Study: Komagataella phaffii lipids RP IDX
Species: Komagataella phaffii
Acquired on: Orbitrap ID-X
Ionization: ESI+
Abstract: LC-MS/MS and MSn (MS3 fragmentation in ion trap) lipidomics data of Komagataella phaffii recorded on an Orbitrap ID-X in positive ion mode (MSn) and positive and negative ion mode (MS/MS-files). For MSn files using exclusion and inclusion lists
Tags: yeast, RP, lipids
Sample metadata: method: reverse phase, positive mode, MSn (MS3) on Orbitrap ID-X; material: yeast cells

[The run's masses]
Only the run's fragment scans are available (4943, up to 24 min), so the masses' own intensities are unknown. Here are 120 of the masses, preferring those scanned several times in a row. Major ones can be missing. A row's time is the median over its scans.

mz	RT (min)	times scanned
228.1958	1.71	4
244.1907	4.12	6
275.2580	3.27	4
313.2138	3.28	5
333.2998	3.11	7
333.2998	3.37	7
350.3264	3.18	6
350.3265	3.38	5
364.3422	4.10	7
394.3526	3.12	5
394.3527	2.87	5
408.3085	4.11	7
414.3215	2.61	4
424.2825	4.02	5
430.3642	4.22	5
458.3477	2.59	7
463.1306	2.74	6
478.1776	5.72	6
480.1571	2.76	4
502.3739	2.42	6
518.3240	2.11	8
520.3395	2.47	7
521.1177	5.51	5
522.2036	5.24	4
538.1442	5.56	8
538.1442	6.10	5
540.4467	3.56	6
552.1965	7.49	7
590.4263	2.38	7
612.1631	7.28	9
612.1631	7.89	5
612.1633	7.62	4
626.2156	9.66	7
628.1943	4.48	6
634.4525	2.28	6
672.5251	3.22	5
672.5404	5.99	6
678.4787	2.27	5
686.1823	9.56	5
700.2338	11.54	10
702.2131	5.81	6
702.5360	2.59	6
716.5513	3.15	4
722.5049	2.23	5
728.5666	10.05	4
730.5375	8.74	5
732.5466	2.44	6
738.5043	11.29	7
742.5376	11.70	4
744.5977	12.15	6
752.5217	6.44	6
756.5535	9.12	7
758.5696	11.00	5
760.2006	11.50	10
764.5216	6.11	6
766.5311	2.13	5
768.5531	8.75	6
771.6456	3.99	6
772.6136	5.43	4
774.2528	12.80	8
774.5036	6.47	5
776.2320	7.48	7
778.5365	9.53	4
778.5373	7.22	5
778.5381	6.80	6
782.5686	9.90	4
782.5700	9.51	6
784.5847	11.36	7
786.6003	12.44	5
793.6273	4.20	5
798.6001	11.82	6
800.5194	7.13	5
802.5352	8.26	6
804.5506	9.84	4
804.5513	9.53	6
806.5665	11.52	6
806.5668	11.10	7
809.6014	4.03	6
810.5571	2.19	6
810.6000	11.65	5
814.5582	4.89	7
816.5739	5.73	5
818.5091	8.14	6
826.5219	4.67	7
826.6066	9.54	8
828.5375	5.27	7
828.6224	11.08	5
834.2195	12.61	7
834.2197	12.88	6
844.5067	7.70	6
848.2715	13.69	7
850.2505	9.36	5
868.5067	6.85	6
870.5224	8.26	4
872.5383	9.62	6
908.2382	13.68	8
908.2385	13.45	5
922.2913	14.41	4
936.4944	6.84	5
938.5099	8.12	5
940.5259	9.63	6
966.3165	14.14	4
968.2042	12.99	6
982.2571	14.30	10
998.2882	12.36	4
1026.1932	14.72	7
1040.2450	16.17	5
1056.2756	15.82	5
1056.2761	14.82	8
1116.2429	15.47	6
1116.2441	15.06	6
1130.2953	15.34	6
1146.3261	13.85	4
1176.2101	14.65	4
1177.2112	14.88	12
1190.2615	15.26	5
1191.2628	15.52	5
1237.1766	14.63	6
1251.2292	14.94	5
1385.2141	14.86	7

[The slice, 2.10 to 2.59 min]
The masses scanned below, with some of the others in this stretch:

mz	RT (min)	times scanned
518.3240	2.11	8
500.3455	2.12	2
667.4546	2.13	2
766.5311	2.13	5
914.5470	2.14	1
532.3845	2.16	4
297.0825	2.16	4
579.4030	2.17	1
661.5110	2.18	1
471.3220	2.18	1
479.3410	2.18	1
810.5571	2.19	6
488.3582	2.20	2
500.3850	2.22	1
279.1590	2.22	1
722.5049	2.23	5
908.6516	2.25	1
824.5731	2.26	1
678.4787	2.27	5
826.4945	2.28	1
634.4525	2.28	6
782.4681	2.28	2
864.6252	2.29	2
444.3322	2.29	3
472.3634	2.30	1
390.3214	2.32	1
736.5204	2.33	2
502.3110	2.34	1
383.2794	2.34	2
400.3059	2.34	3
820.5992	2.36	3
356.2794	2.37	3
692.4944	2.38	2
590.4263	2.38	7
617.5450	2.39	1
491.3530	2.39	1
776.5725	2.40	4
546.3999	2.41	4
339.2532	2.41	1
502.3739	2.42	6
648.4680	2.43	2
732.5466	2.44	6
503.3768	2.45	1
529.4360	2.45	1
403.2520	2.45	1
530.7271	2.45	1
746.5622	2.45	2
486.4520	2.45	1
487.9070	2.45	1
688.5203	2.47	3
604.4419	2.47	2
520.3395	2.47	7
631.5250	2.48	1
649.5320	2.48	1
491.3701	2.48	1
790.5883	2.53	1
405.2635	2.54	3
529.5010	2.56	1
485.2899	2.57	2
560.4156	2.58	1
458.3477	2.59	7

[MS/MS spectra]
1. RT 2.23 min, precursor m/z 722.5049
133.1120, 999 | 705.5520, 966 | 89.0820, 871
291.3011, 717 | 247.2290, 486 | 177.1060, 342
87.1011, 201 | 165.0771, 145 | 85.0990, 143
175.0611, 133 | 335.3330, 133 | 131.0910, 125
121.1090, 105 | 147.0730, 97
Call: The ion is C37H72NO12+. This scan alone may not settle the call.

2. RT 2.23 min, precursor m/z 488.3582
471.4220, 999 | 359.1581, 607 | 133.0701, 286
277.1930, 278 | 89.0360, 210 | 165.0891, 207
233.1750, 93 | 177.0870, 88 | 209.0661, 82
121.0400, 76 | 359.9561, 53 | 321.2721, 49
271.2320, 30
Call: The ion is C26H50NO7+. This scan alone may not settle the call. Much of the strong signal is not assigned to this ion.

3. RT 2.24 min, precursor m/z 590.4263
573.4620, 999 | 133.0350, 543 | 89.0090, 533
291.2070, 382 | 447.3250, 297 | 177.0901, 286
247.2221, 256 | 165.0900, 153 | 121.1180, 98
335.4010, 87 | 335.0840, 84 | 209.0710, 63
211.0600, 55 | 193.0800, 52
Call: The ion is C31H60NO9+. This scan alone may not settle the call. Much of the strong signal is not assigned to this ion.

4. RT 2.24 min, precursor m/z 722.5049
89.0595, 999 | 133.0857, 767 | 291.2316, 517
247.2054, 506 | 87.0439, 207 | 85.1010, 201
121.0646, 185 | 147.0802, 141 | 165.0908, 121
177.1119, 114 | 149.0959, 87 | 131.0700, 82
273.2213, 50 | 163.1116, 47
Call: Tentatively CCCCCCCCCc1ccc(OCCOCCOCCOCCOCCOCCOCCOCCOCCOCCOCCO)cc1 or a related isomer (C37H68O12, [M+NH4]+). (p = 0.52). Class: Phenol ethers.
Possible structures for C37H68O12 [M+NH4]+ (probability): 37% CCCCCCCCCc1ccc(OCCOCCOCCOCCOCCOCCOCCOCCOCCOCCOCCO)cc1 | 11% CCCCCCC(C)(C)c1ccc(OCCOCCOCCOCCOCCOCCOCCOCCOCCOCCOCCO)cc1 | 6% CCC(C)CCC(CC)c1ccc(OCCOCCOCCOCCOCCOCCOCCOCCOCCOCCOCCO)cc1 | 46% other
Fragment ions: 291.2316 C19H31O2+ | 273.2213 C19H29O+ | 247.2054 C17H27O+ | 177.1119 C8H17O4+ | 165.0908 C10H13O2+ | 163.1116 C11H15O+ | 149.0959 C10H13O+ | 147.0802 C10H11O+ | 133.0857 C6H13O3+ | 131.0700 C6H11O3+ | 121.0646 C8H9O+ | 89.0595 C4H9O2+ | 87.0439 C4H7O2+ | 85.1010 C6H13+

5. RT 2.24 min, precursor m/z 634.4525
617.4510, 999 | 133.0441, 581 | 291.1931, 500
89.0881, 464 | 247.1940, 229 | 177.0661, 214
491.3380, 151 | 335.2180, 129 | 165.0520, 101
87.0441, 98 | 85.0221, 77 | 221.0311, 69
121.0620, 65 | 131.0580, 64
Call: The ion is C33H64NO10+. This scan alone may not settle the call.

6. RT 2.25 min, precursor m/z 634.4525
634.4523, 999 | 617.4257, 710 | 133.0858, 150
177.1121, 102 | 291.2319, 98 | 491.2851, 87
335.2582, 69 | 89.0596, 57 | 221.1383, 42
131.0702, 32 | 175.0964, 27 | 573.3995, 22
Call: Tentatively Nonoxynol-9, CCCCCCCCCc1ccc(OCCOCCOCCOCCOCCOCCOCCOCCOCCO)cc1 (C33H60O10, [M+NH4]+). (p = 0.63). Class: Phenol ethers.
Possible structures for C33H60O10 [M+NH4]+ (probability): 63% Nonoxynol-9, CCCCCCCCCc1ccc(OCCOCCOCCOCCOCCOCCOCCOCCOCCO)cc1 | 7% CCC(C)CCC(CC)c1ccc(OCCOCCOCCOCCOCCOCCOCCOCCOCCO)cc1 | 6% CCC(C)CC(C)(CC)c1ccc(OCCOCCOCCOCCOCCOCCOCCOCCOCCO)cc1 | 4% CCCCCCC(C)(C)c1ccc(OCCOCCOCCOCCOCCOCCOCCOCCOCCO)cc1 | 20% other
Fragment ions: 634.4523 C33H64NO10+ (precursor) | 617.4257 C33H61O10+ loss of NH3 | 491.2851 C24H43O10+ | 335.2582 C21H35O3+ | 291.2319 C19H31O2+ | 221.1383 C10H21O5+ | 177.1121 C8H17O4+ | 133.0858 C6H13O3+ | 131.0702 C6H11O3+ | 89.0596 C4H9O2+

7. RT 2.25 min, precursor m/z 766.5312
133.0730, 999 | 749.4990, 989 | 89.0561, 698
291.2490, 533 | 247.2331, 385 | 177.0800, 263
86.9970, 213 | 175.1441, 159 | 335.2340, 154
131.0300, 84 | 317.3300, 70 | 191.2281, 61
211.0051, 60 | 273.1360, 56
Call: The ion is C39H76NO13+. This scan alone may not settle the call.

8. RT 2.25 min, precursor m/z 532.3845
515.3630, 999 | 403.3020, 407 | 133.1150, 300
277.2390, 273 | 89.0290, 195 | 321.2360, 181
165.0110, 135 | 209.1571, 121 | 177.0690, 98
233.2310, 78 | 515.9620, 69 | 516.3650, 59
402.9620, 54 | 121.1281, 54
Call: The ion is C28H54NO8+. This scan alone may not settle the call.

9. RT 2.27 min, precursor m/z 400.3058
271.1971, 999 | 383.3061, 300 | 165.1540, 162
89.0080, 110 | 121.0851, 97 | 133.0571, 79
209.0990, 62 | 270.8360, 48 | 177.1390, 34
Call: Tentative composition C22H42NO5+. This scan alone may not settle the call. Much of the strong signal is not assigned to this ion.

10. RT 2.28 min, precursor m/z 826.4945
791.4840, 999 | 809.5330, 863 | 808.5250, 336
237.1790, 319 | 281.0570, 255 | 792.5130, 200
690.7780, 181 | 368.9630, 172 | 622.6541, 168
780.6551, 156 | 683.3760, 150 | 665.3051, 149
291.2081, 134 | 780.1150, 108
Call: Tentative composition C43H72NO14+.

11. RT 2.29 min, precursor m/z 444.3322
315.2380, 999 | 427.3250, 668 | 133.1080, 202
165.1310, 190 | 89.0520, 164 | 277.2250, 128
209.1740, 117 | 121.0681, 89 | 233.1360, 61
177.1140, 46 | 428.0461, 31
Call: The ion is C24H46NO6+. This scan alone may not settle the call.

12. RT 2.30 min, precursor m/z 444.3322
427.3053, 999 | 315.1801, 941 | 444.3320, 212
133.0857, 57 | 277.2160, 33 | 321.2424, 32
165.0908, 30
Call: Likely CC(C)(C)CC(C)(C)c1ccc(OCCOCCOCCOCCOCCO)cc1 (C24H42O6, [M+NH4]+). (p = 0.76). Class: Benzene and substituted derivatives.
Possible structures for C24H42O6 [M+NH4]+ (probability): 76% CC(C)(C)CC(C)(C)c1ccc(OCCOCCOCCOCCOCCO)cc1 | 24% other
Fragment ions: 444.3320 C24H46NO6+ (precursor) | 427.3053 C24H43O6+ loss of NH3 | 315.1801 C16H27O6+ from *c1ccc(OCCOCCOCCOCCOCCO)cc1

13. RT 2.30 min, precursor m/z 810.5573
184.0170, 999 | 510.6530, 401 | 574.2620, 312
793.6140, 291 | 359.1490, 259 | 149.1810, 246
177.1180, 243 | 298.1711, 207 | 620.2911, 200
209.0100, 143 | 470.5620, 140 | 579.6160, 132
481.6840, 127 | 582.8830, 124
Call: The ion is C41H80NO14+. This scan alone may not settle the call.

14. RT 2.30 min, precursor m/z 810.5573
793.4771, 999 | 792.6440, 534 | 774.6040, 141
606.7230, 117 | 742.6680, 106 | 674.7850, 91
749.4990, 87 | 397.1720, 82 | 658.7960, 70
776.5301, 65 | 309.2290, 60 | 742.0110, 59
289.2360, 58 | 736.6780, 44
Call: The ion is C41H80NO14+. This scan alone may not settle the call. Much of the strong signal is not assigned to this ion.

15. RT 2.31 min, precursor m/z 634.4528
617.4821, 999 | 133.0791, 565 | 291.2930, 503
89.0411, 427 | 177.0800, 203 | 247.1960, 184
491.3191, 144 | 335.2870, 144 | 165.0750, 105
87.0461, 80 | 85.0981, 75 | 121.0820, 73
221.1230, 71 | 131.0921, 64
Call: The ion is C33H64NO10+. This scan alone may not settle the call. Much of the strong signal is not assigned to this ion.

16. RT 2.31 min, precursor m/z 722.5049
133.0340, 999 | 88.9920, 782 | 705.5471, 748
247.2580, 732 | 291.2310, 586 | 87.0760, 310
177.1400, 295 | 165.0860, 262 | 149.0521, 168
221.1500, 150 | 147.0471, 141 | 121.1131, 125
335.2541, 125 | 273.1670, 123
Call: The ion is C37H72NO12+. This scan alone may not settle the call.

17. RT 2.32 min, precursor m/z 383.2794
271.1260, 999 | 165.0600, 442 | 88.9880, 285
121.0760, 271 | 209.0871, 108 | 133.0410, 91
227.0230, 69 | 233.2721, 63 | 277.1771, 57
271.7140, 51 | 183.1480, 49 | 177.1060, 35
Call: Tentative composition C22H39O5+. Another ion of the same compound would help confirm this. Much of the strong signal is not assigned to this ion.

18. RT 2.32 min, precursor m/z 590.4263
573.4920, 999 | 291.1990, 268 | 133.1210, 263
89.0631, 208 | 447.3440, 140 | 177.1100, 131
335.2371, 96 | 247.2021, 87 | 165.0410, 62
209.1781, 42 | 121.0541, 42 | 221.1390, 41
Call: The ion is C31H60NO9+. This scan alone may not settle the call.

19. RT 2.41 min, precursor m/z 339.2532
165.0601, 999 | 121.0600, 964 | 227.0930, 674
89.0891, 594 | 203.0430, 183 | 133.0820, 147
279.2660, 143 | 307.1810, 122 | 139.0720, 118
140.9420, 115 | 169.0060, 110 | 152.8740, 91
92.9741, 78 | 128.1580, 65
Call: Tentative composition C20H35O4+. Another ion of the same compound would help confirm this. Much of the strong signal is not assigned to this ion.

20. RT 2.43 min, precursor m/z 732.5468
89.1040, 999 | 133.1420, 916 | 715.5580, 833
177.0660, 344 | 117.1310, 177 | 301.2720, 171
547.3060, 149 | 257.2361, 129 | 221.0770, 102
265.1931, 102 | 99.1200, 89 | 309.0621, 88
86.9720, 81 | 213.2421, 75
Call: The ion is C36H78NO13+. This scan alone may not settle the call. Much of the strong signal is not assigned to this ion.

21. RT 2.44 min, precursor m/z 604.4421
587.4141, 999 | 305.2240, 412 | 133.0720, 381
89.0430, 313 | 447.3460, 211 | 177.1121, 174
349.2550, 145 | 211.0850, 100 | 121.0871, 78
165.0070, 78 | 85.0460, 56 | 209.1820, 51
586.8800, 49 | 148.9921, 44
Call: Neutral losses: NH3 to 587.4141.

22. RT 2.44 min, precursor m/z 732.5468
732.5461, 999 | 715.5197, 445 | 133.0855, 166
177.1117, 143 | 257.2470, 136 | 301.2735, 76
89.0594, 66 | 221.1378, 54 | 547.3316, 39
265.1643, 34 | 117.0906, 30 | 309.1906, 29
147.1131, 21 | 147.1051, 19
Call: Likely CCCCCCCCCCCCOCCOCCOCCOCCOCCOCCOCCOCCOCCOCCOCCOCCO or a close isomer (C36H74O13, [M+NH4]+). (p = 0.72). Class: Organooxygen compounds.
Fragment ions: 732.5461 C36H78NO13+ (precursor) | 715.5197 C36H75O13+ loss of NH3 | 547.3316 C24H51O13+ | 309.1906 C14H29O7+ | 301.2735 C18H37O3+ | 265.1643 C12H25O6+ | 257.2470 C16H33O2+ | 221.1378 C10H21O5+ | 177.1117 C8H17O4+ | 133.0855 C6H13O3+ | 117.0906 C6H13O2+ | 89.0594 C4H9O2+

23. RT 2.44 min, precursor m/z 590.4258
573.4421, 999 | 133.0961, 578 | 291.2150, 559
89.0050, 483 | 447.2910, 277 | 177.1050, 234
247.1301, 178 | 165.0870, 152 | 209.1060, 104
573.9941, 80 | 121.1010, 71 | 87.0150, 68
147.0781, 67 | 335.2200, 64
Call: The ion is C31H60NO9+. This scan alone may not settle the call. Much of the strong signal is not assigned to this ion.

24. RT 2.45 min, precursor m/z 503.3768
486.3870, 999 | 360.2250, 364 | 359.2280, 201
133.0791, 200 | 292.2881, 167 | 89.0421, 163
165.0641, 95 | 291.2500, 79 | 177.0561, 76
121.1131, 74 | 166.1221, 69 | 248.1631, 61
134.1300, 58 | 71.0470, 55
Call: Tentative composition C27H52NO7+. The selected precursor is its M+1 isotope peak.

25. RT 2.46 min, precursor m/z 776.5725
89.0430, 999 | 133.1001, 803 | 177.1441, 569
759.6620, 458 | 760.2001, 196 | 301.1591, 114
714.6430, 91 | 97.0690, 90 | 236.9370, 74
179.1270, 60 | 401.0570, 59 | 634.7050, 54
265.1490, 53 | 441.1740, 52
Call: Tentative composition C38H82NO14+. This scan alone may not settle the call.

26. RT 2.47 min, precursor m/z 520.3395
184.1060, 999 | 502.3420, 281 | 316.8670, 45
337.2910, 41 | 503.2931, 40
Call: The ion is C26H51NO7P+. This scan alone may not settle the call.

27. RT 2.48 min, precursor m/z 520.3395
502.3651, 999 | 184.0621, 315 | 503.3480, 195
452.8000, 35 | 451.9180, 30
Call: The ion is C26H51NO7P+. This scan alone may not settle the call. Much of the strong signal is not assigned to this ion.

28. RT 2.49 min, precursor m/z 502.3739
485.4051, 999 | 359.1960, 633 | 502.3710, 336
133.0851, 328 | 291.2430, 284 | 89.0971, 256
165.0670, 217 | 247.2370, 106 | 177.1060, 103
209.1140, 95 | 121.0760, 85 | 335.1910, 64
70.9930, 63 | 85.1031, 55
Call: The ion is C27H52NO7+. This scan alone may not settle the call.

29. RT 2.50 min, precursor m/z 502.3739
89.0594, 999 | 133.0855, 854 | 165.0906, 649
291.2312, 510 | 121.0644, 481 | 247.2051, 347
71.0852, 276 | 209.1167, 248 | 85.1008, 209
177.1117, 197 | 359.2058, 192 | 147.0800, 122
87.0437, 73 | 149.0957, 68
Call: C27H52NO7+; most likely C27H48O7 as [M+NH4]+. No structure assigned. (p = 0.99). Class: Benzene and substituted derivatives.
Possible structures for C27H48O7 [M+NH4]+ (probability): 21% CCCCCCC(C)(C)c1ccc(OCCOCCOCCOCCOCCOCCO)cc1 | 14% CCCCCCCCCc1ccc(OCCOCCOCCOCCOCCOCCO)cc1 | 65% other
Fragment ions: 359.2058 C18H31O7+ | 247.2051 C17H27O+ | 209.1167 C12H17O3+ | 165.0906 C10H13O2+ | 149.0957 C10H13O+ | 147.0800 C10H11O+ | 121.0644 C8H9O+ | 87.0437 C4H7O2+ | 85.1008 C6H13+ | 71.0852 C5H11+

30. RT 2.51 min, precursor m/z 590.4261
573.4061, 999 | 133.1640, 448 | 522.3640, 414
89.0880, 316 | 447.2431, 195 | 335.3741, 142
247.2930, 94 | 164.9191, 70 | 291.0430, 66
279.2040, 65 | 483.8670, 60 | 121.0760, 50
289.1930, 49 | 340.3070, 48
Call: The ion is C31H60NO9+. This scan alone may not settle the call.

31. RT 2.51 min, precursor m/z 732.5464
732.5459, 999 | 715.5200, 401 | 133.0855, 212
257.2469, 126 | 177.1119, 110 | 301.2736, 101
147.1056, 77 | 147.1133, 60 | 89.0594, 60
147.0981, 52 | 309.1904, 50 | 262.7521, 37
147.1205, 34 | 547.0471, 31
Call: Likely CCCCCCCCCCCCOCCOCCOCCOCCOCCOCCOCCOCCOCCOCCOCCOCCO or a close isomer (C36H74O13, [M+NH4]+). (p = 0.71). Class: Organooxygen compounds.
Fragment ions: 732.5459 C36H78NO13+ (precursor) | 715.5200 C36H75O13+ loss of NH3 | 309.1904 C14H29O7+ | 301.2736 C18H37O3+ | 257.2469 C16H33O2+ | 177.1119 C8H17O4+ | 133.0855 C6H13O3+ | 89.0594 C4H9O2+

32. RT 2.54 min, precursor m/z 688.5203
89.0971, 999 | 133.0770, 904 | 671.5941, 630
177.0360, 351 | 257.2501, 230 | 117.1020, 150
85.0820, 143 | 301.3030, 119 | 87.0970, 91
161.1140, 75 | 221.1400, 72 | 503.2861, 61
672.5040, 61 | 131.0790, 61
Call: Tentative composition C34H74NO12+. This scan alone may not settle the call.

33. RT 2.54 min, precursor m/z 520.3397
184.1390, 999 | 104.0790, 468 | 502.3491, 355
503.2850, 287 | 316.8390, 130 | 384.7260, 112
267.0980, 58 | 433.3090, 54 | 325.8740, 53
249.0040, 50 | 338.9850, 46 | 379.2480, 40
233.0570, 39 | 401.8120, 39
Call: The ion is C26H51NO7P+. This scan alone may not settle the call.

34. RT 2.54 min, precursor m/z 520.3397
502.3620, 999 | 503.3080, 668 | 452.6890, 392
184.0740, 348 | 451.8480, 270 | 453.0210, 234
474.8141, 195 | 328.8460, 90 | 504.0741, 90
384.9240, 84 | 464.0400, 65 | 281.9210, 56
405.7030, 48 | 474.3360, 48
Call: The ion is C26H51NO7P+. This scan alone may not settle the call. Much of the strong signal is not assigned to this ion.

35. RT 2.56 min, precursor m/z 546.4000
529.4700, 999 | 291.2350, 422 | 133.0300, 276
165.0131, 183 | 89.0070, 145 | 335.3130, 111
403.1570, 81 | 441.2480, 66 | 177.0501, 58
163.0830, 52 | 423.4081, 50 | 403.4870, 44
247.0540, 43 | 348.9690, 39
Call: The ion is C29H56NO8+. This scan alone may not settle the call. Much of the strong signal is not assigned to this ion.

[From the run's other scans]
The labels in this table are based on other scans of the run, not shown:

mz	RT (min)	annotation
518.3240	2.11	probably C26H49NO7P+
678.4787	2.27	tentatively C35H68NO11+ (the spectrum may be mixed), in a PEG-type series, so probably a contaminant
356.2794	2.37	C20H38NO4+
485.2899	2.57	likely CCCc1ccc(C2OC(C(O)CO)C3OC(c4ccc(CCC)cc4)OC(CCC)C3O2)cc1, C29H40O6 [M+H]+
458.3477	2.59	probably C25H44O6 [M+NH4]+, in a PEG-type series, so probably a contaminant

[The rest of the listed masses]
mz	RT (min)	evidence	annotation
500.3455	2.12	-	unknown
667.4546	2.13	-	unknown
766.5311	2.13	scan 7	probably C39H76NO13+, in a PEG-type series, so probably a contaminant
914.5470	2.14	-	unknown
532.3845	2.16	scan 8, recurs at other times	probably C28H54NO8+ (perhaps background, or a peak's tail)
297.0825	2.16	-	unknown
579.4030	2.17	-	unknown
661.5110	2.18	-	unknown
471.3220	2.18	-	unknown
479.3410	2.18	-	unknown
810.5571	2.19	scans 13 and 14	probably C41H80NO14+, in a PEG-type series, so probably a contaminant
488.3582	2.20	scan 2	probably C26H50NO7+ (the spectrum may be mixed)
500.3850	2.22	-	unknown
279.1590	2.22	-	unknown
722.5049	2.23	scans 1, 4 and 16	tentatively CCCCCCCCCc1ccc(OCCOCCOCCOCCOCCOCCOCCOCCOCCOCCOCCO)cc1 or an isomer, C37H68O12 [M+NH4]+, usually a lab contaminant
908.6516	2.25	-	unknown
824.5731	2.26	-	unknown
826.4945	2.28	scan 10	tentatively C43H72NO14+
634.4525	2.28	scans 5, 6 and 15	tentatively Nonoxynol-9, C33H60O10 [M+NH4]+, usually a lab contaminant
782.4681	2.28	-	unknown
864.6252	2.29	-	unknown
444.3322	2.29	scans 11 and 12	likely CC(C)(C)CC(C)(C)c1ccc(OCCOCCOCCOCCOCCO)cc1, C24H42O6 [M+NH4]+, usually a lab contaminant
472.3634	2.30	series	likely a PEG-type polymer or detergent, one of a series with steps of C2H4O
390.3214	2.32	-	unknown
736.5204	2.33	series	likely a PEG-type polymer or detergent, one of a series with steps of C2H4O
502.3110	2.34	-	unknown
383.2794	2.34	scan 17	tentatively C22H39O5+ (the spectrum may be mixed)
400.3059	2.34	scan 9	tentatively C22H42NO5+ (the spectrum may be mixed)
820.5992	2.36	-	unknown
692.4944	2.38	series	likely a PEG-type polymer or detergent, one of a series with steps of C2H4O
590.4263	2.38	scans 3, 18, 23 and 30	probably C31H60NO9+ (the spectrum may be mixed), in a PEG-type series, so probably a contaminant
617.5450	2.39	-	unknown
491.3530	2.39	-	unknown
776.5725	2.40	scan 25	tentatively C38H82NO14+
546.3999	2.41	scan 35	probably C29H56NO8+ (the spectrum may be mixed), in a PEG-type series, so probably a contaminant
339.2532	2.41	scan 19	tentatively C20H35O4+ (the spectrum may be mixed)
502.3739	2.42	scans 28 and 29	probably C27H48O7 [M+NH4]+, in a PEG-type series, so probably a contaminant
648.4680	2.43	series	likely a PEG-type polymer or detergent, one of a series with steps of C2H4O
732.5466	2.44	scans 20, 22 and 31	likely CCCCCCCCCCCCOCCOCCOCCOCCOCCOCCOCCOCCOCCOCCOCCOCCO or an isomer, C36H74O13 [M+NH4]+, usually a lab contaminant
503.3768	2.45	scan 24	perhaps an isotope peak of C27H52NO7+
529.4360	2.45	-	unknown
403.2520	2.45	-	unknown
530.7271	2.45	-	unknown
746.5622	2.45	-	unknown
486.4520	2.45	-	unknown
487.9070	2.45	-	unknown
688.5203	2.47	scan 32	tentatively C34H74NO12+
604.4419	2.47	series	likely a PEG-type polymer or detergent, one of a series with steps of C2H4O
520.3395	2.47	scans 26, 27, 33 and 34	probably C26H51NO7P+
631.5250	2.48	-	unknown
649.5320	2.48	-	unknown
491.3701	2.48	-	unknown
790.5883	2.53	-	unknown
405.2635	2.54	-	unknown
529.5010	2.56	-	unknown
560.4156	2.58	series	likely a PEG-type polymer or detergent, one of a series with steps of C2H4O